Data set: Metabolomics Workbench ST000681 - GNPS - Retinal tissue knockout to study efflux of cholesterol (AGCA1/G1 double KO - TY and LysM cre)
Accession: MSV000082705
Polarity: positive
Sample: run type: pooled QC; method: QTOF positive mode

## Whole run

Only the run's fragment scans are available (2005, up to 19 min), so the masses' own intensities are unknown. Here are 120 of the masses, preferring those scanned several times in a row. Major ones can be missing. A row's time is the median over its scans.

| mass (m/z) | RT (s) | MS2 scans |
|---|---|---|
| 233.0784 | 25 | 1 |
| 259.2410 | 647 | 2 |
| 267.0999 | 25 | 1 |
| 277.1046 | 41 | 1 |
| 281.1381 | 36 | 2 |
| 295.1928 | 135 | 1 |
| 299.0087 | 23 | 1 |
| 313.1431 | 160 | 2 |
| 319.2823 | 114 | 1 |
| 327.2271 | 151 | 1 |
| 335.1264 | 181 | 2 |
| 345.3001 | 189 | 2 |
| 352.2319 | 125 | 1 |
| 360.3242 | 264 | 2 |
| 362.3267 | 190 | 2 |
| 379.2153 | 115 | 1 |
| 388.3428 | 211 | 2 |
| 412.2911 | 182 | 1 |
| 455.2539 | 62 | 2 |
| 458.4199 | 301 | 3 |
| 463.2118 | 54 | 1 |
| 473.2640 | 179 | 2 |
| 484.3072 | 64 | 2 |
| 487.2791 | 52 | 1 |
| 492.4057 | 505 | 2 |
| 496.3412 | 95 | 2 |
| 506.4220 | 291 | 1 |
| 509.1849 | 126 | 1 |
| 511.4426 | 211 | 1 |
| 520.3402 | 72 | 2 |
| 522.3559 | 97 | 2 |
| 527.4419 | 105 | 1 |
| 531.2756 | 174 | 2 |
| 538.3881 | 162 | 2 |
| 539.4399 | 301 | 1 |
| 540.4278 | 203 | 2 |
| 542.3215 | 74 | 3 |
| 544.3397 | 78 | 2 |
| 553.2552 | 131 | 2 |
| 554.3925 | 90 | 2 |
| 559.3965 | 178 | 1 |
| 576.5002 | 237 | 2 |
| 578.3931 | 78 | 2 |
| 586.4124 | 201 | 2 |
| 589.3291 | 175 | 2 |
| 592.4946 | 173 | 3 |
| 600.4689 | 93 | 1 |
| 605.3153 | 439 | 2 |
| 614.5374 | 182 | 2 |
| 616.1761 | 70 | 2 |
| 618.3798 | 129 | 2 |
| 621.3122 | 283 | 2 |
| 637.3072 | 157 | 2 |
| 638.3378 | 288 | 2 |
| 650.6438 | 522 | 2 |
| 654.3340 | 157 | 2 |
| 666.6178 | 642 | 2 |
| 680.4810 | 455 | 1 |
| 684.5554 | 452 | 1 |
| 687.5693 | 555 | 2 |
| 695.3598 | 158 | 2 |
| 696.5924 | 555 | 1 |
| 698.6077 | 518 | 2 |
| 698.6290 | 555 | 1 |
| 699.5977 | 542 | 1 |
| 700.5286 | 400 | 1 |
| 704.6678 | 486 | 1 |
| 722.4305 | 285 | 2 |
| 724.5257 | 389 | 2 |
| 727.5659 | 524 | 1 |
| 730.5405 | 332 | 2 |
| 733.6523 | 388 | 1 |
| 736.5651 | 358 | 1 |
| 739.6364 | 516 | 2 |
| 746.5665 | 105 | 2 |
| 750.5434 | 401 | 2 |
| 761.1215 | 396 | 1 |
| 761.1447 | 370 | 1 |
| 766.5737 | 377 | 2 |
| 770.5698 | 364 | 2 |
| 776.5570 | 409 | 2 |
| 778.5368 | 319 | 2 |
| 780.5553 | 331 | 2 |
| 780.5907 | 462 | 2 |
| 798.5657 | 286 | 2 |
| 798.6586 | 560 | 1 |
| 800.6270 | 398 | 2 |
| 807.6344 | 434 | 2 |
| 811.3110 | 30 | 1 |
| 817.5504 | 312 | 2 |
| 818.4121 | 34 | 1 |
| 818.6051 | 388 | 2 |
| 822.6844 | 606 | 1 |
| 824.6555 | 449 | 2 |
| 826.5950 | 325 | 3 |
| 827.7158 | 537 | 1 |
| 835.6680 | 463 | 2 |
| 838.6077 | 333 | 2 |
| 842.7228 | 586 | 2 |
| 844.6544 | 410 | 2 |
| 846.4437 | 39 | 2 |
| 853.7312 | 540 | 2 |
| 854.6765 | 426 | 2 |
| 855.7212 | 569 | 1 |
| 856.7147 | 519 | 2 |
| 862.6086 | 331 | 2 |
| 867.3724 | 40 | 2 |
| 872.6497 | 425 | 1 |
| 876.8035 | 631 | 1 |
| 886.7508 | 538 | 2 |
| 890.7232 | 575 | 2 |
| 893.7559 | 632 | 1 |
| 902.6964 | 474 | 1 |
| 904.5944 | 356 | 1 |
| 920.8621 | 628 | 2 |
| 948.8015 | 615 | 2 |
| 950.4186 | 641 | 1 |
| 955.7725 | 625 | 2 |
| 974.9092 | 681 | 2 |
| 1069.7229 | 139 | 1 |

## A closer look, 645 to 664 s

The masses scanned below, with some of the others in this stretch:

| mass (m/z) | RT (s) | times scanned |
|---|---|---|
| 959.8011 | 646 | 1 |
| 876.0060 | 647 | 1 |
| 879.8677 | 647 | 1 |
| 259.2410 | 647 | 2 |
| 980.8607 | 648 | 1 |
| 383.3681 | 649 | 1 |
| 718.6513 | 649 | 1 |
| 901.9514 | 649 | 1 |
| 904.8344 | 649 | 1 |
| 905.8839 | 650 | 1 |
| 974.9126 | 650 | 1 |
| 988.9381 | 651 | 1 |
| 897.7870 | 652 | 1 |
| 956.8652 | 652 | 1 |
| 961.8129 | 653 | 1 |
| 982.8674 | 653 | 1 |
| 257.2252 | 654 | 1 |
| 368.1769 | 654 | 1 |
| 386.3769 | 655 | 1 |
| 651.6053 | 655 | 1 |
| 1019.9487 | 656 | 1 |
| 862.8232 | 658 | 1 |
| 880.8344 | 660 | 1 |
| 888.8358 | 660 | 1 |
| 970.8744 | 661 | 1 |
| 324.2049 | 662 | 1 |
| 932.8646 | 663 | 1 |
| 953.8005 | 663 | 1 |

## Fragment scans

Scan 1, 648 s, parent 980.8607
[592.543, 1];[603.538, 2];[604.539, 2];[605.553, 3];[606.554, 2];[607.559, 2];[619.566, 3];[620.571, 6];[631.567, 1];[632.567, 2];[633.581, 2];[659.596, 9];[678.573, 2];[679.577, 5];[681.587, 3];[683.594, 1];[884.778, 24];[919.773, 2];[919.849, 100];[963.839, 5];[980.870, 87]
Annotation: Best ion formula, uncertain: C63H114NO6+.
Annotated peaks: m/z 659.596 C43H79O4+; m/z 884.778 C57H104O6+•; m/z 919.849 C62H111O4+; m/z 963.839 C63H111O6+; m/z 980.870 precursor

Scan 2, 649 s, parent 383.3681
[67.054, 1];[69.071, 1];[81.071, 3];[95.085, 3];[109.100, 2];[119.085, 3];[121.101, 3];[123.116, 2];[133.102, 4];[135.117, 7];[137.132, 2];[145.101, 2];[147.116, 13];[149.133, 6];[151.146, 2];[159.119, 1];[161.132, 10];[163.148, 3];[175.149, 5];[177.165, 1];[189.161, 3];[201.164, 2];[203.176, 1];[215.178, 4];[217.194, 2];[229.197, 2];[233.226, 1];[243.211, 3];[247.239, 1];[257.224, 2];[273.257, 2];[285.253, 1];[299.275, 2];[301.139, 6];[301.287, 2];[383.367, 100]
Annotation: The ion is C28H47+. Confidence 0.91.
Possible structures (probability): Campesterol, CC(C)C(C)CCC(C)C1CCC2C3CC=C4CC(O)CCC4(C)C3CCC12C as [M+H-H2O]+: 0.13; C=C1CCC2(C)C(=CCC3C2CCC2(C)C(C(C)CCCC(C)C)CCC32)C1 as [M+H]+: 0.07; 6alpha-hydroxycampestanol, CC(C)C(C)CCC(C)C1CCC2C3CC(O)C4CC(O)CCC4(C)C3CCC12C as [M+H-2H2O]+: 0.04; not listed: 0.76
Annotated peaks: m/z 67.054 C5H7+; m/z 81.071 C6H9+; m/z 95.085 C7H11+; m/z 119.085 C9H11+; m/z 121.101 C9H13+; m/z 123.116 C9H15+; m/z 135.117 C10H15+; m/z 137.132 C10H17+; m/z 145.101 C11H13+; m/z 147.116 C11H15+; m/z 149.133 C11H17+; m/z 161.132 C12H17+; m/z 163.148 C12H19+; m/z 175.149 C13H19+; m/z 177.165 C13H21+; m/z 201.164 C15H21+; m/z 215.178 C16H23+; m/z 217.194 C16H25+; m/z 233.226 C17H29+; m/z 243.211 C18H27+; m/z 273.257 C20H33+; m/z 299.275 C22H35+; m/z 383.367 precursor

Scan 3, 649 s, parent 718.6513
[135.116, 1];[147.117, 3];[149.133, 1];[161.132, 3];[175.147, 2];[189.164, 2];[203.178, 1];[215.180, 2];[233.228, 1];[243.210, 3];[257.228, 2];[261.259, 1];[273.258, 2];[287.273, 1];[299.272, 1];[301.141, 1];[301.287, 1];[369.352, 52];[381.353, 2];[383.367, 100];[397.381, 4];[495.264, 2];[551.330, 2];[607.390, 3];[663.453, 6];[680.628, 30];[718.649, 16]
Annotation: [M+NH4]+ of CE 22:4, C49H80O2 (rule-based lipid annotation).
Annotated peaks: m/z 369.352 C27H45+; m/z 383.367 C28H47+; m/z 718.649 precursor

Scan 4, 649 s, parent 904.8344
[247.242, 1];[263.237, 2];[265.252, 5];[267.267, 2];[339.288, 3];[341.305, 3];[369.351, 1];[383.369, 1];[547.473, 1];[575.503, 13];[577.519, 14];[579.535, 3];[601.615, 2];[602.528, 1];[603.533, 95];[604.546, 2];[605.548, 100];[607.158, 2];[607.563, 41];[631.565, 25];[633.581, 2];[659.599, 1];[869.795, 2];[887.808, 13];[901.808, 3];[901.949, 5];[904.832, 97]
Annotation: Lipid: TG 54:2 (C57H106O6, [M+NH4]+). Only the total of carbons and double bonds is known.
Annotated peaks: m/z 265.252 C18H33O+; m/z 575.503 C37H67O4+; m/z 577.519 C37H69O4+; m/z 603.533 C39H71O4+; m/z 605.548 C39H73O4+; m/z 607.563 C39H75O4+; m/z 631.565 C41H75O4+; m/z 887.808 C57H107O6+; m/z 904.832 precursor

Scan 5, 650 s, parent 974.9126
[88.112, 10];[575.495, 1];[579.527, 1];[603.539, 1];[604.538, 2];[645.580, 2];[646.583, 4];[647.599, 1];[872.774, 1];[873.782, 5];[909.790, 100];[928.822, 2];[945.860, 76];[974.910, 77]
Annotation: Best ion formula, uncertain: C62H120NO6+. This scan alone may not settle the call. Much of the strong signal is not assigned to this ion.

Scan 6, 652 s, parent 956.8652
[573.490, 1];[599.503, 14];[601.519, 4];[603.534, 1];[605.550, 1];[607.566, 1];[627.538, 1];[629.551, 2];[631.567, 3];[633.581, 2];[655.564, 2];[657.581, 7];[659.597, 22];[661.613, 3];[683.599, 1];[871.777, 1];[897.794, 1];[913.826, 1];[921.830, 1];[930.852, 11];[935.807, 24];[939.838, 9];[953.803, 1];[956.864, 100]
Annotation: The ion is C61H114NO6+. Confidence 0.99.
Annotated peaks: m/z 599.503 C39H67O4+; m/z 601.519 C39H69O4+; m/z 603.534 C39H71O4+; m/z 629.551 C41H73O4+; m/z 631.567 C41H75O4+; m/z 633.581 C41H77O4+; m/z 655.564 C43H75O4+; m/z 657.581 C43H77O4+; m/z 659.597 C43H79O4+; m/z 661.613 C43H81O4+; m/z 871.777 C56H103O6+; m/z 897.794 C58H105O6+; m/z 921.830 C61H109O5+; m/z 930.852 C59H112NO6+; m/z 939.838 C61H111O6+; m/z 956.864 precursor

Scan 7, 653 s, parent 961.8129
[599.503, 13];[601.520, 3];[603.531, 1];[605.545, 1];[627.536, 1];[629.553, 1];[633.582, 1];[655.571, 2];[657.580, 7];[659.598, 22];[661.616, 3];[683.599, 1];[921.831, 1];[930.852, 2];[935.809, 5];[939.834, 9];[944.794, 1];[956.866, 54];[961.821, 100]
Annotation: Best ion formula, uncertain: C61H110NaO6+.

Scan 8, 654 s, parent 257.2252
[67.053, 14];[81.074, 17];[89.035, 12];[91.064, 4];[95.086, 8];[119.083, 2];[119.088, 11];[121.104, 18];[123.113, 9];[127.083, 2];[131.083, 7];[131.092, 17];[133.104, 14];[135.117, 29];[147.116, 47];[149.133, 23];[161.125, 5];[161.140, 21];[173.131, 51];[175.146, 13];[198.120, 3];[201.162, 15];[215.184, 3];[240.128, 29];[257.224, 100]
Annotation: Precursor loses C4H8 to 201.162. Low-mass fragments fit 149.133 C11H17+, 135.117 C10H15+, 95.086 C7H11+.

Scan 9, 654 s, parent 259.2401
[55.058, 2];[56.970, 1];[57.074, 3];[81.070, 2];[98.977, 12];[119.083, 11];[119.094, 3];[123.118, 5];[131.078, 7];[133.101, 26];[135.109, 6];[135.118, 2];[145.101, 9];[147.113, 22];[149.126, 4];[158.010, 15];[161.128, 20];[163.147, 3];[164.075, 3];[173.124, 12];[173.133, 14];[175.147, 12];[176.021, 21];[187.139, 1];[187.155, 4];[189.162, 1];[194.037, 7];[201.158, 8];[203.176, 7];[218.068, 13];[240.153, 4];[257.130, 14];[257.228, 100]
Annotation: Low-mass fragments fit 145.101 C11H13+.

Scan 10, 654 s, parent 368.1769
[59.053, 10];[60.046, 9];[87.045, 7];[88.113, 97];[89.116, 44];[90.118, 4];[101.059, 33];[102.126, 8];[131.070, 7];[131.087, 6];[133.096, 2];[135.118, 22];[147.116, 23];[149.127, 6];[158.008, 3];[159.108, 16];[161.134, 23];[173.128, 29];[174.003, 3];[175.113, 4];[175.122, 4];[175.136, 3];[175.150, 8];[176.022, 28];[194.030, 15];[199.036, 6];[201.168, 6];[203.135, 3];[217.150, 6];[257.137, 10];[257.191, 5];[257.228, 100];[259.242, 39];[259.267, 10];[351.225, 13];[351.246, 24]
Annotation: Low-mass fragments fit 147.116 C11H15+, 131.070 C6H11O3+, 88.113 C5H14N+, 87.045 C4H7O2+.

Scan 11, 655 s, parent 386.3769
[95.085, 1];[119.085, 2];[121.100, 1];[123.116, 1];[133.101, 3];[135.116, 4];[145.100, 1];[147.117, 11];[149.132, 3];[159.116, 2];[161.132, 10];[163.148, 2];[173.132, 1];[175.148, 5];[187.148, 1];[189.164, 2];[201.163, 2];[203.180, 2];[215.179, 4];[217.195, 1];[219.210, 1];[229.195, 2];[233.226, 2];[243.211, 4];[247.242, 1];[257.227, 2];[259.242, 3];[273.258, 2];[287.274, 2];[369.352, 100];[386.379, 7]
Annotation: The ion is C27H48N+. Confidence 1.00.
Annotated peaks: m/z 135.116 C10H15+; m/z 147.117 C11H15+; m/z 161.132 C12H17+; m/z 175.148 C13H19+; m/z 369.352 C27H45+; m/z 386.379 precursor

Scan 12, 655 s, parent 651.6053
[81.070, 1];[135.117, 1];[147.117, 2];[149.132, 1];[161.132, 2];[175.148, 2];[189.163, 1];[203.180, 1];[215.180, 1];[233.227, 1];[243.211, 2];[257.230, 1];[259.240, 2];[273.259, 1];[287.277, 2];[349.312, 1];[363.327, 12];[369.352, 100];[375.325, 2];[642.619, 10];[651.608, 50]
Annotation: Tentatively the lipid CE 18:1 (C45H78O2, [M+H]+). Confidence 0.59.
Annotated peaks: m/z 363.327 C24H43O2+; m/z 369.352 C27H45+; m/z 651.608 precursor

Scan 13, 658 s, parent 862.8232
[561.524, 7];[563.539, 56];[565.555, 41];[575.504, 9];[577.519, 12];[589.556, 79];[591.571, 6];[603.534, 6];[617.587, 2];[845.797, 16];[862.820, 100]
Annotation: C55H104O5, seen as [M+NH4]+: TG O-52:2. Only the total of carbons and double bonds is known.
Annotated peaks: m/z 561.524 C37H69O3+; m/z 563.539 C37H71O3+; m/z 565.555 C37H73O3+; m/z 589.556 C39H73O3+; m/z 845.797 C55H105O5+; m/z 862.820 precursor

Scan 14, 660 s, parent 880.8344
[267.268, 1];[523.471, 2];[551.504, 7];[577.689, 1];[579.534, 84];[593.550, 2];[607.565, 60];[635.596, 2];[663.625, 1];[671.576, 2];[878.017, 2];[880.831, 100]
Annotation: triacylglycerol; TG 52:0; C55H106O6; [M+NH4]+.
Annotated peaks: m/z 551.504 C35H67O4+; m/z 579.534 C37H71O4+; m/z 607.565 C39H75O4+; m/z 880.831 precursor

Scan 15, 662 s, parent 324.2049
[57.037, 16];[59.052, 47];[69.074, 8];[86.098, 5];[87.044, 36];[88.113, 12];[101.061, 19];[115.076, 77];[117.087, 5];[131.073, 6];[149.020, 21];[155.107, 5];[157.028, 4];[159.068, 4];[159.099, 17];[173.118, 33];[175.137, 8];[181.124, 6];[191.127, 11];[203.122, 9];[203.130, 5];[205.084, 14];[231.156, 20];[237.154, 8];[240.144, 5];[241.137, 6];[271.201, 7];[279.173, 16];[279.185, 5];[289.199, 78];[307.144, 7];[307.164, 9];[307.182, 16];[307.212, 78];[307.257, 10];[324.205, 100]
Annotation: Low-mass fragments fit 173.118 C9H17O3+, 115.076 C6H11O2+, 88.113 C5H14N+, 87.044 C4H7O2+.

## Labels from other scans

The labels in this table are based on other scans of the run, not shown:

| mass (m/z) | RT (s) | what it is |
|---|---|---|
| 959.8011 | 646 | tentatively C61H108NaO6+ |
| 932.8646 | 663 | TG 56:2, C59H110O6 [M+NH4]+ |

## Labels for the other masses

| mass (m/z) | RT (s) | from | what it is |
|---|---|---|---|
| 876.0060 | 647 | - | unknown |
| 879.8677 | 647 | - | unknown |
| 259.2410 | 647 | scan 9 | unknown |
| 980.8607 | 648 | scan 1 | tentatively C63H114NO6+ |
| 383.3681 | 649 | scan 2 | C28H47+ |
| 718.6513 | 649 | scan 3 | CE 22:4, C49H80O2 [M+NH4]+ |
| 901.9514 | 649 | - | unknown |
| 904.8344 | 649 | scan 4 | TG 54:2, C57H106O6 [M+NH4]+ |
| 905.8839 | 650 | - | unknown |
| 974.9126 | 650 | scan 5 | tentatively C62H120NO6+ (the spectrum may be mixed) |
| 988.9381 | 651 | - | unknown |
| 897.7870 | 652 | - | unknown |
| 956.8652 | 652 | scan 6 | C61H114NO6+ |
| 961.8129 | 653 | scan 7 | tentatively C61H110NaO6+ |
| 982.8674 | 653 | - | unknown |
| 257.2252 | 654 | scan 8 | unknown |
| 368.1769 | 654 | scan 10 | unknown |
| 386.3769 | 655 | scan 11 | C27H48N+ |
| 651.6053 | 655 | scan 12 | tentatively CE 18:1, C45H78O2 [M+H]+ |
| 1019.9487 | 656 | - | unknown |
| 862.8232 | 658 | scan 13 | putatively TG O-52:2, C55H104O5 [M+NH4]+ |
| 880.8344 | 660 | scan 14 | TG 52:0, C55H106O6 [M+NH4]+ |
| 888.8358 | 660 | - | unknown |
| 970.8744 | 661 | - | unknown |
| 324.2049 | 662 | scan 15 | unknown |
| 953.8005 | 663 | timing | probably [M+K]+ of the molecule that gives 932.8646 (TG 56:2) |

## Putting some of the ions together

- At 663 s, 2 masses probably come from one molecule, TG 56:2 (C59H110O6): 932.8646 [M+NH4]+ and 953.8005 [M+K]+.